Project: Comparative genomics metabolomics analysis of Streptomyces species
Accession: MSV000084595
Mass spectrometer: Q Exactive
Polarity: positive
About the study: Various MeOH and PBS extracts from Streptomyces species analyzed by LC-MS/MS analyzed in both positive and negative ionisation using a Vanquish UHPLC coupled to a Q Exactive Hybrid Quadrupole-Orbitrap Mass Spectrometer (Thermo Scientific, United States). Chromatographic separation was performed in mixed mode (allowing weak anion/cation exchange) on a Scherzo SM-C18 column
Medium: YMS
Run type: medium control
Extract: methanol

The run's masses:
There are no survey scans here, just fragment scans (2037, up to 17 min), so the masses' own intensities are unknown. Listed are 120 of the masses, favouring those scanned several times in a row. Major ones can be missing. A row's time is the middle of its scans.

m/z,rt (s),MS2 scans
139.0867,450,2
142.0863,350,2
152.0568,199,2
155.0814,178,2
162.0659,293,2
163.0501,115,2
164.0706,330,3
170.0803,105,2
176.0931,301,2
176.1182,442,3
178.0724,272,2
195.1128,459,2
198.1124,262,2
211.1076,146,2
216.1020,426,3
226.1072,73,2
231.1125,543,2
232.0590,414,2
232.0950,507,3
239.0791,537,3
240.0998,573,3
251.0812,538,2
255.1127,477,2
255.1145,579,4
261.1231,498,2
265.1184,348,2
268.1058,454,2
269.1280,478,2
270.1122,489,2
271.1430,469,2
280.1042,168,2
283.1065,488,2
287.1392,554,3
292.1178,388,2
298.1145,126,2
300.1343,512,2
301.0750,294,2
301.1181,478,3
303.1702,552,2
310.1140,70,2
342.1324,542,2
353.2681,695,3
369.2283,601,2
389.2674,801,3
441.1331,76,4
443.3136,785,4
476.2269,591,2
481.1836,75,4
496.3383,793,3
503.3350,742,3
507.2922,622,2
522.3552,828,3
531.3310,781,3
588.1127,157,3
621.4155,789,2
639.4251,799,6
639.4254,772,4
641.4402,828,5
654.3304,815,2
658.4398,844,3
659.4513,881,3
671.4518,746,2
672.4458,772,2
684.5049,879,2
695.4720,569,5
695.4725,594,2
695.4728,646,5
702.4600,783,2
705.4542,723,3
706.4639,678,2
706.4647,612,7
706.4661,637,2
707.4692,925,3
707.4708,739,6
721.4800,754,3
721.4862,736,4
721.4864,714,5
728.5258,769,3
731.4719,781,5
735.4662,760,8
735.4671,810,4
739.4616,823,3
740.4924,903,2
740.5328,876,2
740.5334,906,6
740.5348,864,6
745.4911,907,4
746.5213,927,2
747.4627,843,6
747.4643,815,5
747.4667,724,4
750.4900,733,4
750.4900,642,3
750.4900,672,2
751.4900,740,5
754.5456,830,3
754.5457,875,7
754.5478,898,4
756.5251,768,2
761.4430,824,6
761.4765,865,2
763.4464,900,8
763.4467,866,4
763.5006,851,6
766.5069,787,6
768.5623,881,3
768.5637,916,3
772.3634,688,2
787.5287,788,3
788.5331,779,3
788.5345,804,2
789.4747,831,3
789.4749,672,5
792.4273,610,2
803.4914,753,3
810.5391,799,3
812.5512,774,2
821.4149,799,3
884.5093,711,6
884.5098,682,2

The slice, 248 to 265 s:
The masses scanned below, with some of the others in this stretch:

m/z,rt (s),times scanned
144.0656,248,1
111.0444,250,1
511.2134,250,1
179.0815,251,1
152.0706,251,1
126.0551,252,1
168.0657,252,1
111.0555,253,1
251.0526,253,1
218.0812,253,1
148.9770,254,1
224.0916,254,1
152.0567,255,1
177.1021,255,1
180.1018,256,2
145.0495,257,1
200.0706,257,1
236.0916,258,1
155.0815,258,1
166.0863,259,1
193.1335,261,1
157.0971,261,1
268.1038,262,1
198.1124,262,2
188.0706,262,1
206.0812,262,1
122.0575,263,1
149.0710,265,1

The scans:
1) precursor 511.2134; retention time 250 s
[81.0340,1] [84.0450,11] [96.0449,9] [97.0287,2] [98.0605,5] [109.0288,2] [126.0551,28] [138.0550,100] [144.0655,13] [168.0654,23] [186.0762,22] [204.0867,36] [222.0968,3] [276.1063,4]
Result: Composition C20H35N2O13+; not identified further. Confidence 1.00. Likely class: Organooxygen compounds.
Fragment ions:
- 84.0450 C4H6NO+
- 96.0449 C5H6NO+
- 98.0605 C5H8NO+
- 126.0551 C6H8NO2+
- 138.0550 C7H8NO2+
- 144.0655 C6H10NO3+
- 168.0654 C8H10NO3+
- 186.0762 C8H12NO4+
- 204.0867 C8H14NO5+

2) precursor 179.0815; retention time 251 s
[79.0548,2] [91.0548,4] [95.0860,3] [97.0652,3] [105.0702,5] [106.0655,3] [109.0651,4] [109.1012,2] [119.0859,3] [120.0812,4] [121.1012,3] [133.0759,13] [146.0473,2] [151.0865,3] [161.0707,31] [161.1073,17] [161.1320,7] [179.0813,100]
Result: Composition C9H11N2O2+; not identified further. Confidence 0.99.
Fragment ions:
- 79.0548 C6H7+
- 91.0548 C7H7+ (C2H4N2O2 lost)
- 95.0860 C7H11+ (C2N2O2 lost)
- 97.0652 C6H9O+ (C3H2N2O lost)
- 105.0702 C8H9+ (CH2N2O2 lost)
- 106.0655 C7H8N+ (C2H3NO2 lost)
- 109.0651 C7H9O+ (C2H2N2O lost)
- 120.0812 C8H10N+ (CHNO2 lost)
- 133.0759 C8H9N2+ (CH2O2 lost)
- 151.0865 C8H11N2O+ (CO lost)
- 161.0707 C9H9N2O+ (H2O lost)
- 179.0813 C9H11N2O2+ precursor

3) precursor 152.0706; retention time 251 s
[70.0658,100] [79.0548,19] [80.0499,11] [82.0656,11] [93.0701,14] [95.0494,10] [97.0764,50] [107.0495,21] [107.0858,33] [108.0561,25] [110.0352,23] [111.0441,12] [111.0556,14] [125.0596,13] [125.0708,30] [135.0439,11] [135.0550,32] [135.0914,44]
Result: Likely formula C8H9NO2 ([M+H]+, ion C8H10NO2+).

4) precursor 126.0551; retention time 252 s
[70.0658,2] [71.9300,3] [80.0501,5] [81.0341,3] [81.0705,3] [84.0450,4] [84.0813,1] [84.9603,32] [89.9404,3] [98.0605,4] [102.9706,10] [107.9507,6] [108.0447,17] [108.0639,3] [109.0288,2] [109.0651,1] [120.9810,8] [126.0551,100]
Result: Composition C6H8NO2+; not identified further.

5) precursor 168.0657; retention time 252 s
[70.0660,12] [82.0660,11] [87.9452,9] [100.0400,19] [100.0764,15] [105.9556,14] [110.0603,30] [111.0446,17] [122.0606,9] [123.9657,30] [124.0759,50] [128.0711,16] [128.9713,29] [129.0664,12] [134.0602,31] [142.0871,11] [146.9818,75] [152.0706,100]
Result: Ion formula probably C8H10NO3+.

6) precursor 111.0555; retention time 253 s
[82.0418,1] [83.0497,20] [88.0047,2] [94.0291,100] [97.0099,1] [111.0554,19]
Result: Likely formula C5H6N2O ([M+H]+, ion C5H7N2O+). Confidence 0.95.
Fragment ions:
- 94.0291 C5H4NO+ (NH3 lost)
- 111.0554 C5H7N2O+ precursor

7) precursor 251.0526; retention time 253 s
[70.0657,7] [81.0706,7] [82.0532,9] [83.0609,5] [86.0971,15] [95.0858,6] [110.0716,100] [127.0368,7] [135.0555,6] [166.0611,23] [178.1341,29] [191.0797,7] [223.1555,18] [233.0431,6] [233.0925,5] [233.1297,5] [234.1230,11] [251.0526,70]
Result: Fragments with one fitting formula: 110.0716 C5H8N3+, 95.0858 C7H11+, 70.0657 C4H8N+.

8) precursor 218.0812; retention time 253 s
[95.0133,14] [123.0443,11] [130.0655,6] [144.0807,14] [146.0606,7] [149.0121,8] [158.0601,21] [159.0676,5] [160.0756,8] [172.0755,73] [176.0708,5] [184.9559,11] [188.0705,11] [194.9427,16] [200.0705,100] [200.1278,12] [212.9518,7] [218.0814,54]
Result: Likely formula C12H11NO3 ([M+H]+, ion C12H12NO3+). Confidence 0.84.
Fragment ions:
- 95.0133 C5H3O2+
- 123.0443 C7H7O2+ (C5H5NO lost)
- 130.0655 C9H8N+ (C3H4O3 lost)
- 144.0807 C10H10N+ (C2H2O3 lost)
- 146.0606 C9H8NO+ (C3H4O2 lost)
- 158.0601 C10H8NO+ (C2H4O2 lost)
- 160.0756 C10H10NO+ (C2H2O2 lost)
- 172.0755 C11H10NO+ (CH2O2 lost)
- 176.0708 C10H10NO2+ (C2H2O lost)
- 188.0705 C11H10NO2+ (CH2O lost)
- 200.0705 C12H10NO2+ (H2O lost)
- 218.0814 C12H12NO3+ precursor

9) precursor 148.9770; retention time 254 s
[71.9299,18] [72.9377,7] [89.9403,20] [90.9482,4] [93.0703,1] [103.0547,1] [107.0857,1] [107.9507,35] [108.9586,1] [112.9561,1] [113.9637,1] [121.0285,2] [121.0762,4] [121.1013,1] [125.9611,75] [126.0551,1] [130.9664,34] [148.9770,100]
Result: Likely inorganic or metal-containing ion. Confidence 0.80.

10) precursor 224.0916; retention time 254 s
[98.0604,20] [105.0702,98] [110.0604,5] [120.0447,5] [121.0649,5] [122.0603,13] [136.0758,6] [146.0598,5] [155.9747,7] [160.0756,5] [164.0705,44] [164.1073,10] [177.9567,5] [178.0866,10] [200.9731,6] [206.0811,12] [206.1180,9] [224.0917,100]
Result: Likely formula C11H13NO4 ([M+H]+, ion C11H14NO4+). Confidence 0.84.
Fragment ions:
- 98.0604 C5H8NO+
- 105.0702 C8H9+
- 110.0604 C6H8NO+
- 120.0447 C7H6NO+
- 121.0649 C8H9O+
- 122.0603 C7H8NO+
- 136.0758 C8H10NO+ (C3H4O3 lost)
- 146.0598 C9H8NO+ (C2H6O3 lost)
- 160.0756 C10H10NO+ (CH2O2 + H2O lost)
- 164.0705 C9H10NO2+ (C2H4O2 lost)
- 178.0866 C10H12NO2+ (CH2O2 lost)
- 206.0811 C11H12NO3+ (H2O lost)
- 224.0917 C11H14NO4+ precursor

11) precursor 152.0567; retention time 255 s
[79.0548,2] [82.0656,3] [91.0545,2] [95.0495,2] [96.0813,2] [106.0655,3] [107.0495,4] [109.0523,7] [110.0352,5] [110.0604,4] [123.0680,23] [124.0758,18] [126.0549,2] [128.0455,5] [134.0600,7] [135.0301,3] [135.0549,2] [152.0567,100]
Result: Composition C5H6N5O+; not identified further.

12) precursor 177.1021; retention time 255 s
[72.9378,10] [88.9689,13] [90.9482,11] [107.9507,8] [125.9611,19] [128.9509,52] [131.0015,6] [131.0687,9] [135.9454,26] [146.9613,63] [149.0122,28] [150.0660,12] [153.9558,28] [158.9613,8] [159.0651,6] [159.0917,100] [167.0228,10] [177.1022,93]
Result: Ion formula probably C10H13N2O+. This ion alone may not settle the call. Much of the strong signal is not assigned to this ion.

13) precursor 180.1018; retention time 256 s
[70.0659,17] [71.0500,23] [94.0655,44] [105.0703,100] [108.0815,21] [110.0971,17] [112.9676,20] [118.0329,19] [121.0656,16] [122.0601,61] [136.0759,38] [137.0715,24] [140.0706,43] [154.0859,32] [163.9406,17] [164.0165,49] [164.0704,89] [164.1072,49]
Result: Likely formula C10H13NO2 ([M+H]+, ion C10H14NO2+). Confidence 0.84.
Fragment ions:
- 70.0659 C4H8N+
- 71.0500 C4H7O+
- 94.0655 C6H8N+ (C4H6O2 lost)
- 105.0703 C8H9+ (C2H5NO2 lost)
- 108.0815 C7H10N+ (C3H4O2 lost)
- 110.0971 C7H12N+ (C3H2O2 lost)
- 121.0656 C8H9O+ (C2H5NO lost)
- 122.0601 C7H8NO+ (C3H6O lost)
- 136.0759 C8H10NO+ (C2H4O lost)
- 140.0706 C7H10NO2+ (C3H4 lost)
- 154.0859 C8H12NO2+ (C2H2 lost)
- 164.0704 C9H10NO2+ (CH4 lost)

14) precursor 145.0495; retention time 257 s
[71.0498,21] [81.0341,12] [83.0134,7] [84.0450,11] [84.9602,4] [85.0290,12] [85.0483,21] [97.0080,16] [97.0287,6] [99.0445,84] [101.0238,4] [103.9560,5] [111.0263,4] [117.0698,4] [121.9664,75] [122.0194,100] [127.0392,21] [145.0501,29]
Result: Composition C6H9O4+; not identified further. This scan alone may not settle the call.

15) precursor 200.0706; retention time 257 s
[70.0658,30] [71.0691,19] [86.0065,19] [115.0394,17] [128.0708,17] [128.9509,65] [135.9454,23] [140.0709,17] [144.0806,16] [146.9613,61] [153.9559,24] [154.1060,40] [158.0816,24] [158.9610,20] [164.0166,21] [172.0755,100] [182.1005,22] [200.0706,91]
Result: Likely formula C12H9NO2 ([M+H]+, ion C12H10NO2+).

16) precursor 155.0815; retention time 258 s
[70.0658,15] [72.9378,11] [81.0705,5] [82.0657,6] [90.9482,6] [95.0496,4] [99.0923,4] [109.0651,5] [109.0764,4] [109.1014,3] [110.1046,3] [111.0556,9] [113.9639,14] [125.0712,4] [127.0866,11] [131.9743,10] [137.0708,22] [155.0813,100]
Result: Likely formula C7H10N2O2 ([M+H]+, ion C7H11N2O2+). Confidence 0.76.
Fragment ions:
- 70.0658 C4H8N+ (C3H3NO2 lost)
- 81.0705 C6H9+ (CH2N2O2 lost)
- 82.0657 C5H8N+ (C2H3NO2 lost)
- 95.0496 C6H7O+ (CH4N2O lost)
- 99.0923 C5H11N2+ (C2O2 lost)
- 109.0764 C6H9N2+ (CH2O2 lost)
- 111.0556 C5H7N2O+ (C2H4O lost)
- 125.0712 C6H9N2O+ (CH2O lost)
- 127.0866 C6H11N2O+ (CO lost)
- 137.0708 C7H9N2O+ (H2O lost)
- 155.0813 C7H11N2O2+ precursor

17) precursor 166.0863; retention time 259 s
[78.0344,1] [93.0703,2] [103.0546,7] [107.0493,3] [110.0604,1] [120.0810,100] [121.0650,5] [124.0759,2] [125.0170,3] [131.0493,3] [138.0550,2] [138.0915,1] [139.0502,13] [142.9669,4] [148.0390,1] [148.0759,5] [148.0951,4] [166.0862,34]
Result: Composition C9H12NO2+; not identified further. Confidence 1.00.
Fragment ions:
- 103.0546 C8H7+ (CH5NO2 lost)
- 120.0810 C8H10N+ (CH2O2 lost)
- 121.0650 C8H9O+ (CH3NO lost)
- 148.0759 C9H10NO+ (H2O lost)
- 166.0862 C9H12NO2+ precursor

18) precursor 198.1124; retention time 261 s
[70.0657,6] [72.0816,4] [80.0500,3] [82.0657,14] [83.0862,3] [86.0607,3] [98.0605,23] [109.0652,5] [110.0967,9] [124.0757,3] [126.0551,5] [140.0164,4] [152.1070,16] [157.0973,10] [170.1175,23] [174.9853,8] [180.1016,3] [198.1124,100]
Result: Composition C10H16NO3+; not identified further. Confidence 0.99.
Fragment ions:
- 70.0657 C4H8N+
- 72.0816 C4H10N+
- 80.0500 C5H6N+
- 82.0657 C5H8N+
- 83.0862 C6H11+
- 86.0607 C4H8NO+
- 98.0605 C5H8NO+
- 109.0652 C7H9O+ (C3H7NO2 lost)
- 110.0967 C7H12N+ (C3H4O3 lost)
- 124.0757 C7H10NO+ (C3H6O2 lost)
- 126.0551 C6H8NO2+ (C4H8O lost)
- 152.1070 C9H14NO+ (CH2O2 lost)
- 170.1175 C9H16NO2+ (CO lost)
- 180.1016 C10H14NO2+ (H2O lost)
- 198.1124 C10H16NO3+ precursor

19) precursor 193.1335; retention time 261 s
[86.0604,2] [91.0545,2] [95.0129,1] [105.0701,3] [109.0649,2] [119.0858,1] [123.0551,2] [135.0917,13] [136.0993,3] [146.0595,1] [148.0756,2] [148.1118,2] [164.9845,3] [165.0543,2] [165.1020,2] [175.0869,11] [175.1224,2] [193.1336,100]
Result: Likely formula C11H16N2O ([M+H]+, ion C11H17N2O+). Confidence 0.81.
Fragment ions:
- 86.0604 C4H8NO+
- 91.0545 C7H7+
- 105.0701 C8H9+ (C3H8N2O lost)
- 109.0649 C7H9O+ (C4H8N2 lost)
- 119.0858 C9H11+ (C2H6N2O lost)
- 123.0551 C6H7N2O+ (C5H10 lost)
- 135.0917 C8H11N2+ (C3H6O lost)
- 136.0993 C8H12N2+•
- 148.0756 C9H10NO+ (C2H7N lost)
- 148.1118 C10H14N+ (CH3NO lost)
- 165.1020 C9H13N2O+ (C2H4 lost)
- 175.1224 C11H15N2+ (H2O lost)
- 193.1336 C11H17N2O+ precursor

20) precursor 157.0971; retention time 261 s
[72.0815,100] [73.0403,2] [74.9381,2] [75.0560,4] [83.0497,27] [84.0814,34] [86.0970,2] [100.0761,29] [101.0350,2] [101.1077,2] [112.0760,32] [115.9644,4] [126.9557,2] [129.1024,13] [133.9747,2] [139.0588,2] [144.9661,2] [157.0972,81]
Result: Likely formula C7H12N2O2 ([M+H]+, ion C7H13N2O2+). Confidence 0.98.
Candidates for C7H12N2O2 [M+H]+, with the chance of each:
- CC(C)C1NC(=O)CNC1=O 0.10
- 3-propylpiperazine-2,5-dione, CCCC1NC(=O)CNC1=O 0.03
- something else 0.87
Fragment ions:
- 72.0815 C4H10N+ (C3H3NO2 lost)
- 75.0560 C2H7N2O+ (C5H6O lost)
- 83.0497 C5H7O+ (C2H6N2O lost)
- 84.0814 C5H10N+ (C2H3NO2 lost)
- 100.0761 C5H10NO+ (C2H3NO lost)
- 112.0760 C6H10NO+ (CH3NO lost)
- 129.1024 C6H13N2O+ (CO lost)
- 157.0972 C7H13N2O2+ precursor

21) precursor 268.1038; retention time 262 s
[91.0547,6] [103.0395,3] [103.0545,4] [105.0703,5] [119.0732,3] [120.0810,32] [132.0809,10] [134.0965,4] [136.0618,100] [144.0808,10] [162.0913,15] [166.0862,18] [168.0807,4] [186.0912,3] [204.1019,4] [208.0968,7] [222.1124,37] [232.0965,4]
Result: Likely formula C10H13N5O4 ([M+H]+, ion C10H14N5O4+). Confidence 0.87. Likely class: Purine nucleosides.
Candidates for C10H13N5O4 [M+H]+, with the chance of each:
- Adenosine, Nc1ncnc2c1ncn2C1OC(CO)C(O)C1O 0.10
- 2-(hydroxymethyl)-5-(2-imino-1H-purin-9-yl)oxolane-3,4-diol, N=c1nc2c(c[nH]1)ncn2C1OC(CO)C(O)C1O 0.05
- something else 0.85
Fragment ions:
- 91.0547 C7H7+
- 120.0810 C8H10N+
- 136.0618 C5H6N5+

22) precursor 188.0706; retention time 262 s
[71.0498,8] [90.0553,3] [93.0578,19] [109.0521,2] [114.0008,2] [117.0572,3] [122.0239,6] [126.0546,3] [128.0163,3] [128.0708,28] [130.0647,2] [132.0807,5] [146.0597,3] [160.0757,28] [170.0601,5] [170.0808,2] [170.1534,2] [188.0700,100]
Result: Composition C11H10NO2+; not identified further. Confidence 0.95.
Fragment ions:
- 93.0578 C6H7N+•
- 117.0572 C8H7N+•
- 122.0239 C6H4NO2+ (C5H6 lost)
- 130.0647 C9H8N+ (C2H2O2 lost)
- 132.0807 C9H10N+ (C2O2 lost)
- 146.0597 C9H8NO+ (C2H2O lost)
- 160.0757 C10H10NO+ (CO lost)
- 170.0601 C11H8NO+ (H2O lost)
- 188.0700 C11H10NO2+ precursor

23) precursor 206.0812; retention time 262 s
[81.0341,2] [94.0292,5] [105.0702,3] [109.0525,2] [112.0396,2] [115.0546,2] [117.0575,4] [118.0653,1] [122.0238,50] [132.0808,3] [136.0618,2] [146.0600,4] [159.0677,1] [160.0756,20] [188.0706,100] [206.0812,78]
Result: Likely formula C11H11NO3 ([M+H]+, ion C11H12NO3+). Confidence 0.93.
Candidates for C11H11NO3 [M+H]+, with the chance of each:
- C#CCCC(=O)Nc1c(O)cccc1O (in silico) 0.14
- 3-[(4-hydroxyanilino)methylidene]oxolan-2-one, O=C1OCCC1=CNc1ccc(O)cc1 0.05
- something else 0.81
Fragment ions:
- 94.0292 C5H4NO+
- 122.0238 C6H4NO2+ (C5H8O lost)
- 160.0756 C10H10NO+ (CH2O2 lost)
- 188.0706 C11H10NO2+ (H2O lost)
- 206.0812 C11H12NO3+ precursor

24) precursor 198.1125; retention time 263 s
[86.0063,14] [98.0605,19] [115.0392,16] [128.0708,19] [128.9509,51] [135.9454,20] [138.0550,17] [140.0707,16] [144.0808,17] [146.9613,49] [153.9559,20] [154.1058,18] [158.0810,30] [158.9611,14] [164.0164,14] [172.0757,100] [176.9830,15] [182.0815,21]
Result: Ion formula probably C10H16NO3+. Much of the strong signal is not assigned to this ion.

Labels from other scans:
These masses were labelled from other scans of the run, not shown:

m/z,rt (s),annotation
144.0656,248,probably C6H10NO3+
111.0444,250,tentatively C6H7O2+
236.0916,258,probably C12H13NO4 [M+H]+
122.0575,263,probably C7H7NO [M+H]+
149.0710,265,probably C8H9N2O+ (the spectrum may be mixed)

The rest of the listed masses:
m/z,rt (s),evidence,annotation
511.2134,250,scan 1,C20H35N2O13+
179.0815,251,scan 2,C9H11N2O2+
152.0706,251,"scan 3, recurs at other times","probably C8H9NO2 [M+H]+ (perhaps background, or a peak's tail)"
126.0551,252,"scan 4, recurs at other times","probably C6H8NO2+ (perhaps background, or a peak's tail)"
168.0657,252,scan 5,tentatively C8H10NO3+
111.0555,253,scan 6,probably C5H6N2O [M+H]+
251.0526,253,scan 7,unknown
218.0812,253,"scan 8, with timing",probably [M+H-H2O]+ of the molecule that gives 236.0916 (C12H13NO4)
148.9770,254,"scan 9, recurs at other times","probably an inorganic or metal-containing ion (perhaps background, or a peak's tail)"
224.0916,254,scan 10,probably C11H13NO4 [M+H]+
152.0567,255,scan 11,probably C5H6N5O+
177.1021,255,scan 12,tentatively C10H13N2O+ (the spectrum may be mixed)
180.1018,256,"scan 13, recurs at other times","probably C10H13NO2 [M+H]+ (perhaps background, or a peak's tail)"
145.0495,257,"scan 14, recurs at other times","probably C6H9O4+ (perhaps background, or a peak's tail)"
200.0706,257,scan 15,probably C12H9NO2 [M+H]+
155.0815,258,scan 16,probably C7H10N2O2 [M+H]+
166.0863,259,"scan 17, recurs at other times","C9H12NO2+ (perhaps background, or a peak's tail)"
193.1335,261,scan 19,probably C11H16N2O [M+H]+
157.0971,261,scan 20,probably C7H12N2O2 [M+H]+
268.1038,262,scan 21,probably C10H13N5O4 [M+H]+
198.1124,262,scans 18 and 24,C10H16NO3+
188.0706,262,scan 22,C11H10NO2+
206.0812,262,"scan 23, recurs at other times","probably C11H11NO3 [M+H]+ (perhaps background, or a peak's tail)"

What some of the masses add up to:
- At 258 s, 2 masses probably come from one molecule, C12H13NO4: 236.0916 [M+H]+ and 218.0812 [M+H-H2O]+.